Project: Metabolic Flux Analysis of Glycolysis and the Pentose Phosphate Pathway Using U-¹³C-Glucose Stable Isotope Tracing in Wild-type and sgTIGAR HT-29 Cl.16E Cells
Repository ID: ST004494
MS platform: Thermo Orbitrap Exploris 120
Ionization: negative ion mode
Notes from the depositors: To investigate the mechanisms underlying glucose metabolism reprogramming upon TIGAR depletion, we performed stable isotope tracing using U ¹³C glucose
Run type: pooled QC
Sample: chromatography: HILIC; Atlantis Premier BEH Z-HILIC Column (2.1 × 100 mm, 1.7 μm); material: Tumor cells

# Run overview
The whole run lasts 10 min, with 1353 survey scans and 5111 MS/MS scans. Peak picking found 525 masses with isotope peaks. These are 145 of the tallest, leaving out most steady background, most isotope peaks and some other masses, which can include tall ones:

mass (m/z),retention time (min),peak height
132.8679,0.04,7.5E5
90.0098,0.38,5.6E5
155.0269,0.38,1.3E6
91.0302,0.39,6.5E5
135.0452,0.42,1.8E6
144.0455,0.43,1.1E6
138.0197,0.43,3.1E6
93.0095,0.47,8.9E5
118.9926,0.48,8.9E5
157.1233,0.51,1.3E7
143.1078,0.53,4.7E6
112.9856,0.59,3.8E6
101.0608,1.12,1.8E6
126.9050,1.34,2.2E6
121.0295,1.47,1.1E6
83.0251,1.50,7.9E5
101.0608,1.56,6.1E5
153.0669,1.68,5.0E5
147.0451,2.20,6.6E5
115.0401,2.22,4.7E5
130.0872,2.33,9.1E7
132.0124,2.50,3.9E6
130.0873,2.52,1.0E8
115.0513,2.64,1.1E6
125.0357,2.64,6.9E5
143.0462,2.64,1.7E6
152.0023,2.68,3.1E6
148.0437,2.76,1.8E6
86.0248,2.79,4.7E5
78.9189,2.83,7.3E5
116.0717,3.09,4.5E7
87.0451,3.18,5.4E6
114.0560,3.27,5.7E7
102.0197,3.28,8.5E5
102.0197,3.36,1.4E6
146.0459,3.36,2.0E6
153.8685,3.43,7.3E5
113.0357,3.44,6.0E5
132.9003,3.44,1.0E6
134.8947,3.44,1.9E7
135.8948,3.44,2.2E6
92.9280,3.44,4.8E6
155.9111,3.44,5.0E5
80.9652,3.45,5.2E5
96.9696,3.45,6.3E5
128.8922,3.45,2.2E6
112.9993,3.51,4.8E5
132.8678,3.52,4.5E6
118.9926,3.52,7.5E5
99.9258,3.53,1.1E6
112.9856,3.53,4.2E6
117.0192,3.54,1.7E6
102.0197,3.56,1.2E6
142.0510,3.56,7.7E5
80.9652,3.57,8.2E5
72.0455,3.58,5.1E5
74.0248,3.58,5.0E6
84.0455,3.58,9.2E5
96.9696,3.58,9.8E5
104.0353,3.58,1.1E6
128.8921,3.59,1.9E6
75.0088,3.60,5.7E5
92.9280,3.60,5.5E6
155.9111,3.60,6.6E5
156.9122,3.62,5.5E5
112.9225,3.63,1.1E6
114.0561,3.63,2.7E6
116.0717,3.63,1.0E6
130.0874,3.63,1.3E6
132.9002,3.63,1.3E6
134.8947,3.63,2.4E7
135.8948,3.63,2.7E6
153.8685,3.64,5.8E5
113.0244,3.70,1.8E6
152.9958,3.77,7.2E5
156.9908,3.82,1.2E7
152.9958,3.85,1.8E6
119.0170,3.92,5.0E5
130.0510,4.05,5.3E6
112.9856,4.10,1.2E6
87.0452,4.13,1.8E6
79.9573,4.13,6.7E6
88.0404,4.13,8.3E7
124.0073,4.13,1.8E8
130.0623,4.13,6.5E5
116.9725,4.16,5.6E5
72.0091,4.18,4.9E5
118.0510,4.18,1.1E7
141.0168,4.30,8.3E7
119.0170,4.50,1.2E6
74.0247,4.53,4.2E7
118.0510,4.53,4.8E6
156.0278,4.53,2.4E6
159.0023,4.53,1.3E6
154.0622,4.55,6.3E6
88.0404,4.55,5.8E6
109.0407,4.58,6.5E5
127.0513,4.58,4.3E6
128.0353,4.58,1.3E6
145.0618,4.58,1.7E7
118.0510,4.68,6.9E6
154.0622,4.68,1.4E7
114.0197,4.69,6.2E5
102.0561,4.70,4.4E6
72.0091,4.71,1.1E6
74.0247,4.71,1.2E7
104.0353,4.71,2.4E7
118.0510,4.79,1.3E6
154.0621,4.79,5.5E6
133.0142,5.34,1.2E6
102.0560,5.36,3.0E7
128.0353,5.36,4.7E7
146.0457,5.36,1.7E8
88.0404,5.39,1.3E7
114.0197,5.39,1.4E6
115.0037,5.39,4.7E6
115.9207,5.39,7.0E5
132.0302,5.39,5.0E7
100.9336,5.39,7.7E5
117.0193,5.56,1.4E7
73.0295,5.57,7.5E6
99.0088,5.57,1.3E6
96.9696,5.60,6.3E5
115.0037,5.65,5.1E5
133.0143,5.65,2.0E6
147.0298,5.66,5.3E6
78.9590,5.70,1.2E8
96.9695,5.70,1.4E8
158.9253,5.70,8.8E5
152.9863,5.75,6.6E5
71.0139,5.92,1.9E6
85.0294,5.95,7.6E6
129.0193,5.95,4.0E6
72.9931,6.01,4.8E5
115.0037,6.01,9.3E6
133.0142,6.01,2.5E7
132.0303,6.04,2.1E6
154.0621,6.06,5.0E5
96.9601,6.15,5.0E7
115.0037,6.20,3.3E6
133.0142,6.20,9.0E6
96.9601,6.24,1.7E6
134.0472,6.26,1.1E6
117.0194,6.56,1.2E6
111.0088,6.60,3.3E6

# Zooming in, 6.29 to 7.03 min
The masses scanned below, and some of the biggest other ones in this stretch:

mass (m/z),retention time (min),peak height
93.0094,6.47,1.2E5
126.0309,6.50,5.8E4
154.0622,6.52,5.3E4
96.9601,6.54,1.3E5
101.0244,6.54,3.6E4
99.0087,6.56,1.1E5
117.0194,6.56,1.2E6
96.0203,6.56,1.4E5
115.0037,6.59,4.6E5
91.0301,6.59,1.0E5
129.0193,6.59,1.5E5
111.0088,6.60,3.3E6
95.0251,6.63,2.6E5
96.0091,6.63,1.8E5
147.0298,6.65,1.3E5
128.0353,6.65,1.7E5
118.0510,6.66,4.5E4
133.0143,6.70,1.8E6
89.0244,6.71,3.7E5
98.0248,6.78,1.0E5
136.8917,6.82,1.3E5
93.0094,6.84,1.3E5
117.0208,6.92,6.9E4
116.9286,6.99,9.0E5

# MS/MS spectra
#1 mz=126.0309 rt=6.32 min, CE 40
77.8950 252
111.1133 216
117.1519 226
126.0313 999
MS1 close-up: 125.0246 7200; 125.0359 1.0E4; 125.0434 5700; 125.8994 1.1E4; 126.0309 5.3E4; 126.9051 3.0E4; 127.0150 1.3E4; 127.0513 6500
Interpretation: Ion formula probably C4H4N3O2-.

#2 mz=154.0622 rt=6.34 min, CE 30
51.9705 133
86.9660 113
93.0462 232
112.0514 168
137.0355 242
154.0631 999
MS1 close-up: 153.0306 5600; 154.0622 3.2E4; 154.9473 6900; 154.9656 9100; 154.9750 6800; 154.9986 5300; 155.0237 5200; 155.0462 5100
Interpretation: Composition C6H8N3O2-; not identified further.
Peak formulas, by exact mass:
- 93.0462 C5H5N2- loss of CH3NO2
- 112.0514 C4H6N3O- loss of C2H2O
- 137.0355 C6H5N2O2- loss of NH3
- 154.0631 C6H8N3O2- (precursor)

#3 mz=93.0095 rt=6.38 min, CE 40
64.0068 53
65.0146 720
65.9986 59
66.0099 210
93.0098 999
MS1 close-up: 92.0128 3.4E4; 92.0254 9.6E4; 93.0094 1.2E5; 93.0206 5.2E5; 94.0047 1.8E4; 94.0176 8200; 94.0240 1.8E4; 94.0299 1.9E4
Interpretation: C4HN2O-; most likely C4H2N2O as [M-H]-. No structure assigned.
Structure candidates for C4H2N2O [M-H]-, most likely first:
- 2-(hydroxymethylidene)propanedinitrile, N#CC(C#N)=CO 0.29
- something else 0.71
Peak formulas, by exact mass:
- 65.0146 C3HN2- loss of CO
- 65.9986 C3NO- loss of HCN
- 93.0098 C4HN2O- (precursor)

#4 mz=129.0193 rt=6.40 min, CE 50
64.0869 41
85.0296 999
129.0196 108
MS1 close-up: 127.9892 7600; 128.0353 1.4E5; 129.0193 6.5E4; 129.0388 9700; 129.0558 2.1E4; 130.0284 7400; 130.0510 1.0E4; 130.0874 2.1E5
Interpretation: Composition C5H5O4-; not identified further. This ion alone may not settle the call.
Peak formulas, by exact mass:
- 85.0296 C4H5O2- loss of CO2
- 129.0196 C5H5O4- (precursor)

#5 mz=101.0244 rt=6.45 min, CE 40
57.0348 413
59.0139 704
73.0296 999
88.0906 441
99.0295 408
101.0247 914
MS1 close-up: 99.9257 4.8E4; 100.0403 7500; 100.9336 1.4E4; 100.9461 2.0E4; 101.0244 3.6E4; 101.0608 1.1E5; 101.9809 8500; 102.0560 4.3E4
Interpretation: Composition C4H5O3-; not identified further.
Peak formulas, by exact mass:
- 57.0348 C3H5O- loss of CO2
- 59.0139 C2H3O2- loss of C2H2O
- 73.0296 C3H5O2- loss of CO
- 101.0247 C4H5O3- (precursor)

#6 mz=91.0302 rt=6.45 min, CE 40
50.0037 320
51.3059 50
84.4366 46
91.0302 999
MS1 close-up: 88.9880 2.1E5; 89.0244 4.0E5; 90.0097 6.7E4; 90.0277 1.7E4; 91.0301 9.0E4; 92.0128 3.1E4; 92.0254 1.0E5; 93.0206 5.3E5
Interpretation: C5H3N2-; most likely C5H4N2 as [M-H]-. No structure assigned. A better scan would help confirm this.
Structure candidates for C5H4N2 [M-H]-, most likely first:
- Pyrrole-2-carbonitrile, N#Cc1ccc[nH]1 0.25
- 2-ethylidenepropanedinitrile, CC=C(C#N)C#N 0.04
- something else 0.71
Peak formulas, by exact mass:
- 50.0037 C3N- loss of C2H3N
- 91.0302 C5H3N2- (precursor)

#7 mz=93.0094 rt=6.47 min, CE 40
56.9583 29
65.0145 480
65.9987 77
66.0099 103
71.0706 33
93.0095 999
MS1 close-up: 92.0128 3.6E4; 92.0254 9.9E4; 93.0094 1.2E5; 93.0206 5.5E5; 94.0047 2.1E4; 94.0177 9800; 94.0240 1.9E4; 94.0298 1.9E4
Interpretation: C4HN2O-; most likely C4H2N2O as [M-H]-. No structure assigned.
Structure candidates for C4H2N2O [M-H]-, most likely first:
- 2-(hydroxymethylidene)propanedinitrile, N#CC(C#N)=CO 0.28
- something else 0.72
Peak formulas, by exact mass:
- 65.0145 C3HN2- loss of CO
- 65.9987 C3NO- loss of HCN
- 93.0095 C4HN2O- (precursor)

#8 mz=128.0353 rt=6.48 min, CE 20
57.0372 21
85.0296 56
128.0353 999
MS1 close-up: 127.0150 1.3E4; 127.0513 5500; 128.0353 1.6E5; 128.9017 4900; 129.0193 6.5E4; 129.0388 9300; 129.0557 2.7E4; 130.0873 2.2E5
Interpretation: Composition C5H6NO3-; not identified further.
Peak formulas, by exact mass:
- 85.0296 C4H5O2- loss of HNCO
- 128.0353 C5H6NO3- (precursor)

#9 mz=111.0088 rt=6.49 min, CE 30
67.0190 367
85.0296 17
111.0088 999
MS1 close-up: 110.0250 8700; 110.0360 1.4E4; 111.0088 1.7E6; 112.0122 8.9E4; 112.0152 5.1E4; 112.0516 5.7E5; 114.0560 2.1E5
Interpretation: C5H3O3-; most likely C5H4O3 as [M-H]-. No structure assigned.
Structure candidates for C5H4O3 [M-H]-, most likely first:
- Citraconic anhydride, CC1=CC(=O)OC1=O 0.09
- 2-Furoic acid, O=C(O)c1ccco1 0.05
- 4-hydroxy-5-methylidenefuran-2-one, C=C1OC(=O)C=C1O 0.04
- 3-Furoic acid, O=C(O)c1ccoc1 0.04
- C=C1C=C(O)C(=O)O1 (in silico) 0.03
- something else 0.75
Peak formulas, by exact mass:
- 67.0190 C4H3O- loss of CO2
- 111.0088 C5H3O3- (precursor)

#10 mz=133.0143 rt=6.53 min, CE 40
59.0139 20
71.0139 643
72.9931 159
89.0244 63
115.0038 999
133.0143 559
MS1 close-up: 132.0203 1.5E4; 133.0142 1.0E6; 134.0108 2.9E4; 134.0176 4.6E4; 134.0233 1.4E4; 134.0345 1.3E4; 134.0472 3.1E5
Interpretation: Composition C4H5O5-; not identified further. Likely class: Hydroxy acids and derivatives.
Peak formulas, by exact mass:
- 71.0139 C3H3O2- loss of CH2O3
- 72.9931 C2HO3- loss of C2H4O2
- 89.0244 C3H5O3- loss of CO2
- 115.0038 C4H3O4- loss of H2O
- 133.0143 C4H5O5- (precursor)

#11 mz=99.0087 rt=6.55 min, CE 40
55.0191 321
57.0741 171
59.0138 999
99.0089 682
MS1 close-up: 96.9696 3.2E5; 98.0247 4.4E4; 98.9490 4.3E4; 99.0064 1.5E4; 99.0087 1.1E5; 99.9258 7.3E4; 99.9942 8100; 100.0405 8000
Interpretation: C4H3O3-; most likely C4H4O3 as [M-H]-. No structure assigned.
Structure candidates for C4H4O3 [M-H]-, most likely first:
- Succinic anhydride, O=C1CCC(=O)O1 0.35
- something else 0.65
Peak formulas, by exact mass:
- 55.0191 C3H3O- loss of CO2
- 99.0089 C4H3O3- (precursor)

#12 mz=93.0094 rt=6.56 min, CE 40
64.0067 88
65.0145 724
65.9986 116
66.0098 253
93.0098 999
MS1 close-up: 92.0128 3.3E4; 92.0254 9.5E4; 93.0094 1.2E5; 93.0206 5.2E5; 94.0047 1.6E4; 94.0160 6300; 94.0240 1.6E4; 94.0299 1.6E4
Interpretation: C4HN2O-; most likely C4H2N2O as [M-H]-. No structure assigned.
Structure candidates for C4H2N2O [M-H]-, most likely first:
- 2-(hydroxymethylidene)propanedinitrile, N#CC(C#N)=CO 0.29
- something else 0.71
Peak formulas, by exact mass:
- 64.0067 C3N2-•
- 65.0145 C3HN2- loss of CO
- 65.9986 C3NO- loss of HCN
- 93.0098 C4HN2O- (precursor)

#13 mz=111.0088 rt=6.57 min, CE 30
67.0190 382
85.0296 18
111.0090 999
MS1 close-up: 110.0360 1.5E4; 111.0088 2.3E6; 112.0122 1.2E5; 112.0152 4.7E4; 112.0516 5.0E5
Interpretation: C5H3O3-; most likely C5H4O3 as [M-H]-. No structure assigned.
Structure candidates for C5H4O3 [M-H]-, most likely first:
- Citraconic anhydride, CC1=CC(=O)OC1=O 0.09
- 2-Furoic acid, O=C(O)c1ccco1 0.05
- 4-hydroxy-5-methylidenefuran-2-one, C=C1OC(=O)C=C1O 0.04
- 3-Furoic acid, O=C(O)c1ccoc1 0.04
- C=C1C=C(O)C(=O)O1 (in silico) 0.03
- something else 0.75
Peak formulas, by exact mass:
- 67.0190 C4H3O- loss of CO2
- 111.0090 C5H3O3- (precursor)

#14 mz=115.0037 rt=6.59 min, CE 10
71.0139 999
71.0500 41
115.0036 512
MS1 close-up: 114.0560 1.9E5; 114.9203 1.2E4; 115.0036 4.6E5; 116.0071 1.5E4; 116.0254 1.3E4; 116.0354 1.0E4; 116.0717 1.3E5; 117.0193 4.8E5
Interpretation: Composition C4H3O4-; not identified further.
Peak formulas, by exact mass:
- 71.0139 C3H3O2- loss of CO2
- 115.0036 C4H3O4- (precursor)

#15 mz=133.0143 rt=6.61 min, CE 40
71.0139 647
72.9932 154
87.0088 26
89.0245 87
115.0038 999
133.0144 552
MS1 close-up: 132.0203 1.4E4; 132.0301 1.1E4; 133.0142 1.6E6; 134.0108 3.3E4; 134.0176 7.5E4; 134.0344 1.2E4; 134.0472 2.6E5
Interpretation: Neutral formula C4H6O5 ([M-H]-); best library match Malic acid, SMILES O=C(O)CC(O)C(=O)O.
Peak formulas, by exact mass:
- 71.0139 C3H3O2- loss of CH2O3
- 72.9932 C2HO3- loss of C2H4O2
- 87.0088 C3H3O3- loss of CH2O2
- 89.0245 C3H5O3- loss of CO2
- 115.0038 C4H3O4- loss of H2O
- 133.0144 C4H5O5- (precursor)

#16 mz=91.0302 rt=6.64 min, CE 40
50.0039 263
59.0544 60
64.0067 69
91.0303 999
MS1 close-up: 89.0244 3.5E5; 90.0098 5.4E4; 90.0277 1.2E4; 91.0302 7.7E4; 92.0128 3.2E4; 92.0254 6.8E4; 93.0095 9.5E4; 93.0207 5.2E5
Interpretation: C5H3N2-; most likely C5H4N2 as [M-H]-. No structure assigned.
Structure candidates for C5H4N2 [M-H]-, most likely first:
- Pyrrole-2-carbonitrile, N#Cc1ccc[nH]1 0.28
- 2-ethylidenepropanedinitrile, CC=C(C#N)C#N 0.05
- something else 0.67
Peak formulas, by exact mass:
- 50.0039 C3N- loss of C2H3N
- 64.0067 C3N2-•
- 91.0303 C5H3N2- (precursor)

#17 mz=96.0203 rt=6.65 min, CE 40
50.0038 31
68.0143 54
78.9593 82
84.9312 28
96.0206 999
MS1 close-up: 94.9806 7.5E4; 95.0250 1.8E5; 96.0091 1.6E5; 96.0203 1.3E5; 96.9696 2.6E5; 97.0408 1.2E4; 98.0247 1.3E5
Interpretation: C3H2N3O-; most likely C3H3N3O as [M-H]-. No structure assigned. The spectrum may be mixed.

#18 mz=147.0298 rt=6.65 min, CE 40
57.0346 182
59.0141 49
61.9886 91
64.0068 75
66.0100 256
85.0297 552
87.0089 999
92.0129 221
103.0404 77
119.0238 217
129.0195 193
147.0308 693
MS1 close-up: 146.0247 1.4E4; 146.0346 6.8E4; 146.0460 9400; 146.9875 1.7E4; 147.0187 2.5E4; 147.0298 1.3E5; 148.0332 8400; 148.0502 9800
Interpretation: Composition C5H7O5-; not identified further.
Peak formulas, by exact mass:
- 57.0346 C3H5O- loss of C2H2O4
- 59.0141 C2H3O2- loss of C3H4O3
- 85.0297 C4H5O2- loss of CH2O3
- 87.0089 C3H3O3- loss of C2H4O2
- 103.0404 C4H7O3- loss of CO2
- 129.0195 C5H5O4- loss of H2O
- 147.0308 C5H7O5- (precursor)

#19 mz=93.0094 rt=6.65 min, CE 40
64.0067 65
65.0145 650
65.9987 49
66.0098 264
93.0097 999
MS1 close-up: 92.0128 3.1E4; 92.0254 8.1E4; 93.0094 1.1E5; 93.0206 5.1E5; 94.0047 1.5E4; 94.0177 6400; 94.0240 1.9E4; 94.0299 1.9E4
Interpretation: C4HN2O-; most likely C4H2N2O as [M-H]-. No structure assigned.
Structure candidates for C4H2N2O [M-H]-, most likely first:
- 2-(hydroxymethylidene)propanedinitrile, N#CC(C#N)=CO 0.29
- something else 0.71
Peak formulas, by exact mass:
- 64.0067 C3N2-•
- 65.0145 C3HN2- loss of CO
- 65.9987 C3NO- loss of HCN
- 93.0097 C4HN2O- (precursor)

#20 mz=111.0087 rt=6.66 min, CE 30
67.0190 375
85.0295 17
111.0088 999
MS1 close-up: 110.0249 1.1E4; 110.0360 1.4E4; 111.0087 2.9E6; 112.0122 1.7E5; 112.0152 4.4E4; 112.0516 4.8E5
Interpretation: C5H3O3-; most likely C5H4O3 as [M-H]-. No structure assigned.
Structure candidates for C5H4O3 [M-H]-, most likely first:
- Citraconic anhydride, CC1=CC(=O)OC1=O 0.09
- 2-Furoic acid, O=C(O)c1ccco1 0.05
- 4-hydroxy-5-methylidenefuran-2-one, C=C1OC(=O)C=C1O 0.04
- 3-Furoic acid, O=C(O)c1ccoc1 0.04
- C=C1C=C(O)C(=O)O1 (in silico) 0.03
- something else 0.75
Peak formulas, by exact mass:
- 67.0190 C4H3O- loss of CO2
- 111.0088 C5H3O3- (precursor)

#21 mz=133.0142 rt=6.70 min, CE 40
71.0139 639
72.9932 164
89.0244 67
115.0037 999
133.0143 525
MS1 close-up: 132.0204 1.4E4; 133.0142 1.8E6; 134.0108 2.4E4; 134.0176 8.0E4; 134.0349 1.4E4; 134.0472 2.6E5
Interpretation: Composition C4H5O5-; not identified further.
Peak formulas, by exact mass:
- 71.0139 C3H3O2- loss of CH2O3
- 72.9932 C2HO3- loss of C2H4O2
- 89.0244 C3H5O3- loss of CO2
- 115.0037 C4H3O4- loss of H2O
- 133.0143 C4H5O5- (precursor)

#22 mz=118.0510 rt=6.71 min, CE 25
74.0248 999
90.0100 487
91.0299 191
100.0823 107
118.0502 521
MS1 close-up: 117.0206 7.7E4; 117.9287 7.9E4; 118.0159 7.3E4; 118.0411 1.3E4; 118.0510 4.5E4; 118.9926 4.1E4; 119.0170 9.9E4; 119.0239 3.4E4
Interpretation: C4H8NO3-; most likely C4H9NO3 as [M-H]-. No structure assigned.
Structure candidates for C4H9NO3 [M-H]-, most likely first:
- threonine, CC(O)C(N)C(=O)O 0.37
- O-methylserine, COCC(N)C(=O)O 0.06
- something else 0.57
Peak formulas, by exact mass:
- 74.0248 C2H4NO2- loss of C2H4O
- 118.0502 C4H8NO3- (precursor)

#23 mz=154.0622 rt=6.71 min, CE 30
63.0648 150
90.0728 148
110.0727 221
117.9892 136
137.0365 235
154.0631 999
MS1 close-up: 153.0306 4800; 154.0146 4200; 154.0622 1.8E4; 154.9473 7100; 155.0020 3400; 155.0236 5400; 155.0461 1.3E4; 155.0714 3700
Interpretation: Composition C6H8N3O2-; not identified further.
Peak formulas, by exact mass:
- 110.0727 C5H8N3- loss of CO2
- 137.0365 C6H5N2O2- loss of NH3
- 154.0631 C6H8N3O2- (precursor)

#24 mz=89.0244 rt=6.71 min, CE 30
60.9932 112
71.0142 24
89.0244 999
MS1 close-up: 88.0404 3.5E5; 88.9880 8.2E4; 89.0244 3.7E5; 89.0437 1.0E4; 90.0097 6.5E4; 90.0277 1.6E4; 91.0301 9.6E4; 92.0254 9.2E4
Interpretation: C3H5O3-; most likely C3H6O3 as [M-H]-. No structure assigned.
Structure candidates for C3H6O3 [M-H]-, most likely first:
- Lactic acid, CC(O)C(=O)O 0.08
- 3-methyloxirane-2,2-diol, CC1OC1(O)O 0.07
- Dihydroxyacetone, O=C(CO)CO 0.04
- something else 0.81
Peak formulas, by exact mass:
- 60.9932 CHO3- loss of C2H4
- 71.0142 C3H3O2- loss of H2O
- 89.0244 C3H5O3- (precursor)

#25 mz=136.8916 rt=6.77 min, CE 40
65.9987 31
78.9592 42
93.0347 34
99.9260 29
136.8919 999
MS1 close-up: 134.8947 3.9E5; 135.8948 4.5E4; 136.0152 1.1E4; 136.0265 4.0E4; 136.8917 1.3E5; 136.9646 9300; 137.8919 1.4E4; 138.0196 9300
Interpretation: Reads as inorganic or metal-containing ion. A better scan would help confirm this.

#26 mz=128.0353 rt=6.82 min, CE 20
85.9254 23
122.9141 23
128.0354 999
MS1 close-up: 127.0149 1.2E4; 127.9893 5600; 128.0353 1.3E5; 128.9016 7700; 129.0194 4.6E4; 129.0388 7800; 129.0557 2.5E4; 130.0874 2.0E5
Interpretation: Composition C5H6NO3-; not identified further. A better scan would help confirm this.

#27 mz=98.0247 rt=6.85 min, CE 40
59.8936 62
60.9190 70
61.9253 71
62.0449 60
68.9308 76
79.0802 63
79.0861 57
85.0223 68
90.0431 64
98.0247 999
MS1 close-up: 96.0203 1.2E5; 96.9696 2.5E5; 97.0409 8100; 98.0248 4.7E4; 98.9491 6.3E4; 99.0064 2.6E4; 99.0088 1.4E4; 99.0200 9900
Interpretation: Ion formula probably C4H4NO2-.

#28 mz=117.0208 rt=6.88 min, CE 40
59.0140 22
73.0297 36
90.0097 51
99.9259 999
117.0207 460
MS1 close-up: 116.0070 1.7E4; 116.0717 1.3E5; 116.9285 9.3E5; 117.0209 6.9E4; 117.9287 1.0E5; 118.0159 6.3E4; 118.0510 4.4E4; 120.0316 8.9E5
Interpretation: Reads as inorganic or metal-containing ion. The spectrum may be mixed.

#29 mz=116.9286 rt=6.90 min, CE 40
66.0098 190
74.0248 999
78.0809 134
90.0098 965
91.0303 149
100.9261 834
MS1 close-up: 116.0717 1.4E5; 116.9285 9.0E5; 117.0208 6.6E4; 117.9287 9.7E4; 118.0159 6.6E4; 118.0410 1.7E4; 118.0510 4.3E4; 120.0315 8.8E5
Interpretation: No formula scored well. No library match.

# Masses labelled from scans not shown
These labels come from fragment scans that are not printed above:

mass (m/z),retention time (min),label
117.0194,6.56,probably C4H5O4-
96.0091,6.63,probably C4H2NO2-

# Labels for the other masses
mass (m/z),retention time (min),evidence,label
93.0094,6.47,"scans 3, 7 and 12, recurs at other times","probably C4H2N2O [M-H]- (perhaps background, or a peak's tail)"
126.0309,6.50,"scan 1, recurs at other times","tentatively C4H4N3O2- (perhaps background, or a peak's tail)"
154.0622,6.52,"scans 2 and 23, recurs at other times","C6H8N3O2- (perhaps background, or a peak's tail)"
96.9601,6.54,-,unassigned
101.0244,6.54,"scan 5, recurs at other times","C4H5O3- (perhaps background, or a peak's tail)"
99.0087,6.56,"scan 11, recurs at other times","probably C4H4O3 [M-H]- (perhaps background, or a peak's tail)"
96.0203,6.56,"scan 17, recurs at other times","probably C3H3N3O [M-H]- (the spectrum may be mixed) (perhaps background, or a peak's tail)"
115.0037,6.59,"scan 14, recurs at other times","C4H3O4- (perhaps background, or a peak's tail)"
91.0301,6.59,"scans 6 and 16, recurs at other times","probably C5H4N2 [M-H]- (perhaps background, or a peak's tail)"
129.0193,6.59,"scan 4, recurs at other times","probably C5H5O4- (perhaps background, or a peak's tail)"
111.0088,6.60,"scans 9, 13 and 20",probably C5H4O3 [M-H]-
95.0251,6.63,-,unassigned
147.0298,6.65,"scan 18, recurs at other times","C5H7O5- (perhaps background, or a peak's tail)"
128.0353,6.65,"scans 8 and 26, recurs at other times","C5H6NO3- (perhaps background, or a peak's tail)"
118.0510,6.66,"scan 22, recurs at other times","probably C4H9NO3 [M-H]- (perhaps background, or a peak's tail)"
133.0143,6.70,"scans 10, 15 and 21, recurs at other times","putatively Malic acid, C4H6O5 [M-H]- (perhaps background, or a peak's tail)"
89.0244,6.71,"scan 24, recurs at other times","probably C3H6O3 [M-H]- (perhaps background, or a peak's tail)"
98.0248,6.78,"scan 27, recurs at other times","tentatively C4H4NO2- (perhaps background, or a peak's tail)"
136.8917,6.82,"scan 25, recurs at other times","probably an inorganic or metal-containing ion (perhaps background, or a peak's tail)"
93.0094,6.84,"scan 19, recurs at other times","probably C4H2N2O [M-H]- (perhaps background, or a peak's tail)"
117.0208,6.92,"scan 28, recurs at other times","probably an inorganic or metal-containing ion (perhaps background, or a peak's tail)"
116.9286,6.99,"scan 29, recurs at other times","unassigned (perhaps background, or a peak's tail)"